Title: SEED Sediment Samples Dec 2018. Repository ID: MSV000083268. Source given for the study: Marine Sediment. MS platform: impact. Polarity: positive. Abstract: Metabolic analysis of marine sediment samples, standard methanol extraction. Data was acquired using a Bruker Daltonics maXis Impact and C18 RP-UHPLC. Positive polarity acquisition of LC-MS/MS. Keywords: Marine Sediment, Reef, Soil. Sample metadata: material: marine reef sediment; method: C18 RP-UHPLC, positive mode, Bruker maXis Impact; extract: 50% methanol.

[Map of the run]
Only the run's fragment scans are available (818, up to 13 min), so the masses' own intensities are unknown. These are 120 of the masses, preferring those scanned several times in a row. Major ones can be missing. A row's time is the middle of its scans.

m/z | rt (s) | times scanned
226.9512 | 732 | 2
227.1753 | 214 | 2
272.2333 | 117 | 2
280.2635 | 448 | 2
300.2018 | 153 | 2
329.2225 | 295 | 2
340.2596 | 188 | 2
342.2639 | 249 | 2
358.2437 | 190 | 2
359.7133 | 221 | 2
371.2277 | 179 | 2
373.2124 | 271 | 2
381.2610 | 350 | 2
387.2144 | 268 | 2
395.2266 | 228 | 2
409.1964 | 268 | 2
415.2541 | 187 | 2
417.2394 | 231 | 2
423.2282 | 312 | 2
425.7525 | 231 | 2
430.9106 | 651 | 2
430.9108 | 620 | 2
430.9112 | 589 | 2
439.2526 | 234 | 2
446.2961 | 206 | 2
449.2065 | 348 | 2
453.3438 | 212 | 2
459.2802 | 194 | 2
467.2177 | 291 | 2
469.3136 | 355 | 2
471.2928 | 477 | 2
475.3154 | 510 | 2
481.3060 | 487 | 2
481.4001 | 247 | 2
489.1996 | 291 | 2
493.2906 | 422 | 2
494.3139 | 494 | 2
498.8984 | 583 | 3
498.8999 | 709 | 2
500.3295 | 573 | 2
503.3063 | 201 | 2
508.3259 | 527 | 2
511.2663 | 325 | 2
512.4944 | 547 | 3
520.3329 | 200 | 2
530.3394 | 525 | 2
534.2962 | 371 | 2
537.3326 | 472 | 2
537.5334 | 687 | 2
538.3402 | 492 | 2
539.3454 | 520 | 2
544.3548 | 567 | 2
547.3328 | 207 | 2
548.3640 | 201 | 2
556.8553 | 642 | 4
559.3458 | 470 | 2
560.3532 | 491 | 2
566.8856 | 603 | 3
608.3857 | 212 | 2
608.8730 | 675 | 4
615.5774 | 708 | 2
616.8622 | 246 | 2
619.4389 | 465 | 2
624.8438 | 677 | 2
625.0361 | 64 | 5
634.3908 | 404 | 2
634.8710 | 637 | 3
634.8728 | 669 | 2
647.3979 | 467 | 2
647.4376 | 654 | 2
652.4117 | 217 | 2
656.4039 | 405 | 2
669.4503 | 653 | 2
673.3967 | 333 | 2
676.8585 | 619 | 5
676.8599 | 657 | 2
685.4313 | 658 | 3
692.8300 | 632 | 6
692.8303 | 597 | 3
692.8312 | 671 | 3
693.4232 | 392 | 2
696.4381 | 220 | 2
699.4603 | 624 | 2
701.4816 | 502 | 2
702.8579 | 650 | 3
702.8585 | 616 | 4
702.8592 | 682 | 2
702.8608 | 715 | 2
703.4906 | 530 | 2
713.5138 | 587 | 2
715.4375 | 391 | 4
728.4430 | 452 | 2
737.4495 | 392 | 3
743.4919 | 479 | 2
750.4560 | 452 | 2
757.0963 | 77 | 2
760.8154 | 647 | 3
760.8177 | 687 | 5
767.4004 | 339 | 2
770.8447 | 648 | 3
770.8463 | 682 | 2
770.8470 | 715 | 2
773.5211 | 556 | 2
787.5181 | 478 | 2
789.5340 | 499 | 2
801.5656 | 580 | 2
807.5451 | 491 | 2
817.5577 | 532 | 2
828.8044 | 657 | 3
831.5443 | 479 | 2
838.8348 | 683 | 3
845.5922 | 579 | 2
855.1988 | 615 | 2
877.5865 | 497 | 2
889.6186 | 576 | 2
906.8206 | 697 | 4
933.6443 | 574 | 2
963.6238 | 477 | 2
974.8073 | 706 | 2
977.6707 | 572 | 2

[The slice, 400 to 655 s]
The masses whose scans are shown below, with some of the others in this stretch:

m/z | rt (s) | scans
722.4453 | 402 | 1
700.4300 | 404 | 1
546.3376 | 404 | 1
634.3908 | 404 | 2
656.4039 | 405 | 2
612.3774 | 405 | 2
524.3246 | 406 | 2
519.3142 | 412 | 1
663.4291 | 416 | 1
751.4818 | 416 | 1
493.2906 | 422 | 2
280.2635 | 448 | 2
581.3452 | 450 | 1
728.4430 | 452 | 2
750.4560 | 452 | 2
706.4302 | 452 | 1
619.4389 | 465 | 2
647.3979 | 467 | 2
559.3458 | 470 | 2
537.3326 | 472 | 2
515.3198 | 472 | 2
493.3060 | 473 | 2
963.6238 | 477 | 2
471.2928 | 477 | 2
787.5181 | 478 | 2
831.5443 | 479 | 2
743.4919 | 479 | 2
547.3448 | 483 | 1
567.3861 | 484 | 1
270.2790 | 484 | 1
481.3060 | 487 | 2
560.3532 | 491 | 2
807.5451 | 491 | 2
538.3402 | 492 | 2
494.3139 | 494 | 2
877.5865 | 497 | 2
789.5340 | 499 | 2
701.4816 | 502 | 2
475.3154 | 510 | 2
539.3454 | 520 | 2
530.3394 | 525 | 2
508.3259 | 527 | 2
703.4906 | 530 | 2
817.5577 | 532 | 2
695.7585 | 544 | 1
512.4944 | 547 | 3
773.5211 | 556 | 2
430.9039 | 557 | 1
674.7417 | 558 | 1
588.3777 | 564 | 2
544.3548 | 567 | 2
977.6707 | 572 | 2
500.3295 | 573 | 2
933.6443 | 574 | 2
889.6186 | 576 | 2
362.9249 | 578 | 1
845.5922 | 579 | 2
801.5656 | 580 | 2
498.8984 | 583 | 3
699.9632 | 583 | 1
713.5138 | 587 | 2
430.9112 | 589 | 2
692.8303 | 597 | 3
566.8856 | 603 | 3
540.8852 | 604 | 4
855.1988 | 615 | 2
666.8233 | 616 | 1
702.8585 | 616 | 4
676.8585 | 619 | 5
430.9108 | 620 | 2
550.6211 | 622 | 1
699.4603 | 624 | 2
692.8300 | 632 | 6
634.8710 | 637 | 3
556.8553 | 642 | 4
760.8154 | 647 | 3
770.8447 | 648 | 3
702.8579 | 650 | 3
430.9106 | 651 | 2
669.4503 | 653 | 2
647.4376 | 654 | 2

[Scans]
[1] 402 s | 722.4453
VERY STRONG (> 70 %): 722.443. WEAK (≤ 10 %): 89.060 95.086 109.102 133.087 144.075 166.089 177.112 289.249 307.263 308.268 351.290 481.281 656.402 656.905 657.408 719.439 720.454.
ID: By mass alone: 95.086 C7H11+, 89.060 C4H9O2+.

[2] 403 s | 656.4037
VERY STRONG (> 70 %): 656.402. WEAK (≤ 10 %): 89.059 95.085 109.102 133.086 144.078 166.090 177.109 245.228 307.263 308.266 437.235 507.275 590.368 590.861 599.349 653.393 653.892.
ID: By mass alone: 133.086 C6H13O3+, 89.059 C4H9O2+.

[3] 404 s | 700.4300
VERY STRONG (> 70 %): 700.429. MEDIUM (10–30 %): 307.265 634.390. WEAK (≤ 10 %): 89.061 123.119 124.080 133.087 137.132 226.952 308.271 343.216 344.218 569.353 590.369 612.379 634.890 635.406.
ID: By mass alone: 137.132 C10H17+, 133.087 C6H13O3+.

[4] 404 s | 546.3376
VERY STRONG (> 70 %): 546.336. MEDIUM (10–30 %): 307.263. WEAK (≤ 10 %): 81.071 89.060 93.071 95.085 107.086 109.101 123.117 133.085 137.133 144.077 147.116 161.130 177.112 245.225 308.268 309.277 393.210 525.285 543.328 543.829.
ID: By mass alone: 137.133 C10H17+, 123.117 C9H15+, 109.101 C8H13+, 95.085 C7H11+, 89.060 C4H9O2+.

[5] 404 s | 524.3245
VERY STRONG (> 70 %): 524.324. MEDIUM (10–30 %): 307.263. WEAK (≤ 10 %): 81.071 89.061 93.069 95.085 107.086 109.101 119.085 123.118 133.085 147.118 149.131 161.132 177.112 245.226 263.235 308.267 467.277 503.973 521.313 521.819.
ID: By mass alone: 119.085 C9H11+, 107.086 C8H11+, 95.085 C7H11+.

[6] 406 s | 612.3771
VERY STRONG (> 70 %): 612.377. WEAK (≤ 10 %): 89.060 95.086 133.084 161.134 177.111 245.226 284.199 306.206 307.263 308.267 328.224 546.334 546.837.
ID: By mass alone: 95.086 C7H11+, 89.060 C4H9O2+.

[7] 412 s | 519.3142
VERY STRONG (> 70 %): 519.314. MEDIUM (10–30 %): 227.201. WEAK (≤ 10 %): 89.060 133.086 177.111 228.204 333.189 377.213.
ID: Tentative formulas, best first: C24H48NaO10+, score 0.48; C30H47O5S+, score 0.20.

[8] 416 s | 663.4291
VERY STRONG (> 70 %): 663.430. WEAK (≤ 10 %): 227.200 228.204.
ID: [M+Na]+ of C32H64O12; probably CCCCCCCCCCCC(=O)OCCOCCOCCOCCOCCOCCOCCOCCOCCOCCO or a near isomer. (p = 0.75).
Assigned peaks:
  227.200 = C14H27O2+
  663.430 = precursor

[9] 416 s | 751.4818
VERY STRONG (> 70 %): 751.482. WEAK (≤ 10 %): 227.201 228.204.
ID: [M+Na]+ of C36H72O14; a weak lead is CCCCCCCCCCCC(=O)OCCOCCOCCOCCOCCOCCOCCOCCOCCOCCOCCOCCO or something close to it. (p = 0.58).
Assigned peaks:
  227.201 = C14H27O2+
  751.482 = precursor

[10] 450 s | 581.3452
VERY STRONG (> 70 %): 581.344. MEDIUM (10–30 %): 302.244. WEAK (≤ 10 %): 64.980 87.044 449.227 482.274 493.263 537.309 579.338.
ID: Best ion formula, uncertain: C33H54ClO4S+. A better scan would help confirm this. (p = 0.73).
Assigned peaks:
  64.980 = CH2ClO+
  87.044 = C4H7O2+
  449.227 = C26H38ClO2S+

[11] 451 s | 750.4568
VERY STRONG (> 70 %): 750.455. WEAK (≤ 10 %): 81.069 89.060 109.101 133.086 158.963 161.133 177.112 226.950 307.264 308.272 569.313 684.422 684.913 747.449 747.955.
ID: By mass alone: 161.133 C12H17+, 109.101 C8H13+, 89.060 C4H9O2+.

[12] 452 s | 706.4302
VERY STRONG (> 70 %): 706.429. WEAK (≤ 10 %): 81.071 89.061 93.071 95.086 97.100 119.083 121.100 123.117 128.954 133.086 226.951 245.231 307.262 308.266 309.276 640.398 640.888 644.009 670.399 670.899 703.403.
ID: By mass alone: 133.086 C6H13O3+, 123.117 C9H15+, 95.086 C7H11+.

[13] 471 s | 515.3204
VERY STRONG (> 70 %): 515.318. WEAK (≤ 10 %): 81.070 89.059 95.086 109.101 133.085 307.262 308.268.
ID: By mass alone: 109.101 C8H13+, 95.086 C7H11+, 89.059 C4H9O2+, 81.070 C6H9+.

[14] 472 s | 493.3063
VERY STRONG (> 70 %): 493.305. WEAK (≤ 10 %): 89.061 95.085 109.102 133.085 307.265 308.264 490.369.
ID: Best ion formula, uncertain: C30H41N2O4+. A better scan would help confirm this.

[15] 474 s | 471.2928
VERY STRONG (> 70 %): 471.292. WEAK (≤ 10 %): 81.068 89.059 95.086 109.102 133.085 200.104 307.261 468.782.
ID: By mass alone: 95.086 C7H11+, 89.059 C4H9O2+. Tentative formulas, best first: C23H44NaO8+, score 0.31.

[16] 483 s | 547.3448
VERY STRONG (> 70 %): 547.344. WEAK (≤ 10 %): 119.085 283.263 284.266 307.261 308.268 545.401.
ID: By mass alone: 119.085 C9H11+. Tentative formulas, best first: C26H52NaO10+, score 0.09.

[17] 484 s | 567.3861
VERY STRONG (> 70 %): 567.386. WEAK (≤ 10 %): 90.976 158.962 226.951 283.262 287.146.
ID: Best ion formula, uncertain: C30H56NaO8+.

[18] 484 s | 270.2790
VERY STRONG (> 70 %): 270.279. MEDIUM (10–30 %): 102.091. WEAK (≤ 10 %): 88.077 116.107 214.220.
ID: Likely formula C17H35NO ([M+H]+, ion C17H36NO+). (p = 0.89).
Ranked candidates for C17H35NO [M+H]+:
  Capsi-amide, CC(=O)NCCCCCCCCCCCCC(C)C (0.28)
  N-dodecylpentanamide, CCCCCCCCCCCCNC(=O)CCCC (0.14)
  N-Methyl hexadecanamide, CCCCCCCCCCCCCCCC(=O)NC (0.05)
  not listed (0.53)
Assigned peaks:
  88.077 = C4H10NO+
  102.091 = C5H12NO+
  116.107 = C6H14NO+
  270.279 = precursor

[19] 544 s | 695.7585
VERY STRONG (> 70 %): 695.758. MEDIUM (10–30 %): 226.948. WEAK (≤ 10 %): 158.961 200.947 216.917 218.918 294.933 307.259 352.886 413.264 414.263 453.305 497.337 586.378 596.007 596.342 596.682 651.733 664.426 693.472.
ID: Reads as inorganic or metal-containing ion. (p = 0.80)

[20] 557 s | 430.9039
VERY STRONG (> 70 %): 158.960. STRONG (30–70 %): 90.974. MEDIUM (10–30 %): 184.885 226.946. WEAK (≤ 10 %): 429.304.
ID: Reads as inorganic or metal-containing ion. (p = 0.80)

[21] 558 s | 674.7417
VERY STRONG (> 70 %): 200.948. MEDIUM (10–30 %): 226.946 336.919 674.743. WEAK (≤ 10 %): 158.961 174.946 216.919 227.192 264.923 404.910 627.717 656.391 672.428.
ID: Reads as inorganic or metal-containing ion. (p = 0.80)

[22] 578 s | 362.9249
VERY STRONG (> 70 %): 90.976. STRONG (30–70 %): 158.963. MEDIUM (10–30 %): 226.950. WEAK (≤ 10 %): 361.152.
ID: Reads as salt cluster ion. (p = 0.80)

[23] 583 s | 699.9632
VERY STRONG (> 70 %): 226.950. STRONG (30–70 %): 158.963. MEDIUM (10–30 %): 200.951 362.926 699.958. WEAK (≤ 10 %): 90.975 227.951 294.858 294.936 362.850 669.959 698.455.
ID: Reads as inorganic or metal-containing ion. (p = 0.80)

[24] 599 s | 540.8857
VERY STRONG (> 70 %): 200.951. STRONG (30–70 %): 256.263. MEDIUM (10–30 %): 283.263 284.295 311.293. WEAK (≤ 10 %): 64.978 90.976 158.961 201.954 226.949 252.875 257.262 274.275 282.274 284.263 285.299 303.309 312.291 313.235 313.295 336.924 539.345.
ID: Reads as inorganic or metal-containing ion. (p = 0.80)

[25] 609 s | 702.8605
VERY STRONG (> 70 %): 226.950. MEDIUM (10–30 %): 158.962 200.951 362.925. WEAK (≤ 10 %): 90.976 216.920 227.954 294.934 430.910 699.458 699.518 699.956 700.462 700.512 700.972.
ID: Reads as salt cluster ion. (p = 0.82)

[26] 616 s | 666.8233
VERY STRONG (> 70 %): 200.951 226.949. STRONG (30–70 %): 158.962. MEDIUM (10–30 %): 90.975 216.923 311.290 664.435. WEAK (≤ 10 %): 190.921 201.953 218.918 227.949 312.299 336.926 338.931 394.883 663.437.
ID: Reads as inorganic or metal-containing ion. (p = 0.80)

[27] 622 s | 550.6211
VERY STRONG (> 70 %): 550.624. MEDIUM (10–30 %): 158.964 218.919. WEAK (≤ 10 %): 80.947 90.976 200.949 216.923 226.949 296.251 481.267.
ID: Reads as inorganic or metal-containing ion. (p = 0.80)

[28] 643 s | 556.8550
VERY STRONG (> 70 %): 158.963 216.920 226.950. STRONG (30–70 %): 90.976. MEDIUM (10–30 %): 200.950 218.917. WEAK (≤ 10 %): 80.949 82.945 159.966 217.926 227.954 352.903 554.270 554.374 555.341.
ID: Reads as inorganic or metal-containing ion. (p = 0.80)

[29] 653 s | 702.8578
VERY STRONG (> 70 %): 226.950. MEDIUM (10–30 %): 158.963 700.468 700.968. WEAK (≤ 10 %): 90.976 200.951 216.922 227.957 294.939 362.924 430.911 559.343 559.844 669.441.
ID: Reads as salt cluster ion (C7H14O21P2Na9+). (p = 0.82)

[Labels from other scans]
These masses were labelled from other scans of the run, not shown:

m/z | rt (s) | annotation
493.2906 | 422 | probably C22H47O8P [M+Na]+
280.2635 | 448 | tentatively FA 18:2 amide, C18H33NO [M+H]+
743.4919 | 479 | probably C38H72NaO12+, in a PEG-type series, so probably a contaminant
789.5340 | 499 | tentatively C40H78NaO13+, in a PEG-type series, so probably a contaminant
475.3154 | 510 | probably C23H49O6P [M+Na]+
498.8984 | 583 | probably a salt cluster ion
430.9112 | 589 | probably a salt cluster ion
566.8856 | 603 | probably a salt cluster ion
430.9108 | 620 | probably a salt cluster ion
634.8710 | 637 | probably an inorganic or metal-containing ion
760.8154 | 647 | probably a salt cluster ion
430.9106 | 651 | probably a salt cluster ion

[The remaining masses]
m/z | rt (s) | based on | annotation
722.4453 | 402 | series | probably an ethoxylated polymer, in a series with steps of C2H4O
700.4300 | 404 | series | probably an ethoxylated polymer, in a series with steps of C2H4O
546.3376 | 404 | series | probably an ethoxylated polymer, in a series with steps of C2H4O
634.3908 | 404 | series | probably an ethoxylated polymer, in a series with steps of C2H4O
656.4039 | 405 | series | probably an ethoxylated polymer, in a series with steps of C2H4O
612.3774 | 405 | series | probably an ethoxylated polymer, in a series with steps of C2H4O
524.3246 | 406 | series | probably an ethoxylated polymer, in a series with steps of C2H4O
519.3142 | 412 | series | probably an ethoxylated polymer, in a series with steps of C2H4O
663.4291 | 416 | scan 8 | likely CCCCCCCCCCCC(=O)OCCOCCOCCOCCOCCOCCOCCOCCOCCOCCO or an isomer, C32H64O12 [M+Na]+, usually a lab contaminant
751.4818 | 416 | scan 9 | tentatively CCCCCCCCCCCC(=O)OCCOCCOCCOCCOCCOCCOCCOCCOCCOCCOCCOCCO or an isomer, C36H72O14 [M+Na]+, usually a lab contaminant
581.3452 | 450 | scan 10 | tentatively C33H54ClO4S+
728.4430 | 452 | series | probably an ethoxylated polymer, in a series with steps of C2H4O
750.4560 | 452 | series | probably an ethoxylated polymer, in a series with steps of C2H4O
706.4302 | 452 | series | probably an ethoxylated polymer, in a series with steps of C2H4O
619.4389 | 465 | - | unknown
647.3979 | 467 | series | probably an ethoxylated polymer, in a series with steps of C2H4O
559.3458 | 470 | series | probably an ethoxylated polymer, in a series with steps of C2H4O
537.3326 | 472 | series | probably an ethoxylated polymer, in a series with steps of C2H4O
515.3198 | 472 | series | probably an ethoxylated polymer, in a series with steps of C2H4O
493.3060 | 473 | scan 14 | tentatively C30H41N2O4+
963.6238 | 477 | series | probably an ethoxylated polymer, in a series with steps of C2H4O
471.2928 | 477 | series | probably an ethoxylated polymer, in a series with steps of C2H4O
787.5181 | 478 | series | probably an ethoxylated polymer, in a series with steps of C2H4O
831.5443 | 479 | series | probably an ethoxylated polymer, in a series with steps of C2H4O
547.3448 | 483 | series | probably an ethoxylated polymer, in a series with steps of C2H4O
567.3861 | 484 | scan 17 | tentatively C30H56NaO8+
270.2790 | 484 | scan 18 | probably C17H35NO [M+H]+
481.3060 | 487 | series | probably an ethoxylated polymer, in a series with steps of C2H4O
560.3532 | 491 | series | probably an ethoxylated polymer, in a series with steps of C2H4O
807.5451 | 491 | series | probably an ethoxylated polymer, in a series with steps of C2H4O
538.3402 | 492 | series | probably an ethoxylated polymer, in a series with steps of C2H4O
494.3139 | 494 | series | probably an ethoxylated polymer, in a series with steps of C2H4O
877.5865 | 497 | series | probably an ethoxylated polymer, in a series with steps of C2H4O
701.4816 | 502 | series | probably an ethoxylated polymer, in a series with steps of C2H4O
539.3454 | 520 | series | probably an ethoxylated polymer, in a series with steps of C2H4O
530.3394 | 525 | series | probably an ethoxylated polymer, in a series with steps of C2H4O
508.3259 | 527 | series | probably an ethoxylated polymer, in a series with steps of C2H4O
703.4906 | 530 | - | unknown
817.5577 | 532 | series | probably an ethoxylated polymer, in a series with steps of C2H4O
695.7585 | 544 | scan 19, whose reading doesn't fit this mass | unknown
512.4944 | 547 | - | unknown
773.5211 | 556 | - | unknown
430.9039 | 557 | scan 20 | probably an inorganic or metal-containing ion
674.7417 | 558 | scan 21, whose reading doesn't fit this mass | unknown
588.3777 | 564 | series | probably an ethoxylated polymer, in a series with steps of C2H4O
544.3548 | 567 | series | probably an ethoxylated polymer, in a series with steps of C2H4O
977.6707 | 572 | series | probably an ethoxylated polymer, in a series with steps of C2H4O
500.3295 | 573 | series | probably an ethoxylated polymer, in a series with steps of C2H4O
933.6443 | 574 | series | probably an ethoxylated polymer, in a series with steps of C2H4O
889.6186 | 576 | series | probably an ethoxylated polymer, in a series with steps of C2H4O
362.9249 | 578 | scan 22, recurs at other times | probably a salt cluster ion (perhaps background, or a peak's tail)
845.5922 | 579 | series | probably an ethoxylated polymer, in a series with steps of C2H4O
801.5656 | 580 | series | probably an ethoxylated polymer, in a series with steps of C2H4O
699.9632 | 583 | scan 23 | probably an inorganic or metal-containing ion
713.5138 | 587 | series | probably an ethoxylated polymer, in a series with steps of C2H4O
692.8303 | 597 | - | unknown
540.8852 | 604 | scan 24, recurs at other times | probably an inorganic or metal-containing ion (perhaps background, or a peak's tail)
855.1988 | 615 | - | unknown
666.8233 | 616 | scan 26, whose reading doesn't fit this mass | unknown
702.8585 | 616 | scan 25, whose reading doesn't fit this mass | unknown
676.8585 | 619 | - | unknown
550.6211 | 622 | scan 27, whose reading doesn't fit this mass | unknown
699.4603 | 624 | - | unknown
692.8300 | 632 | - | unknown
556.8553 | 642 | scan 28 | probably an inorganic or metal-containing ion
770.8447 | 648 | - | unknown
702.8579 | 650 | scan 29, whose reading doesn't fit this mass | unknown
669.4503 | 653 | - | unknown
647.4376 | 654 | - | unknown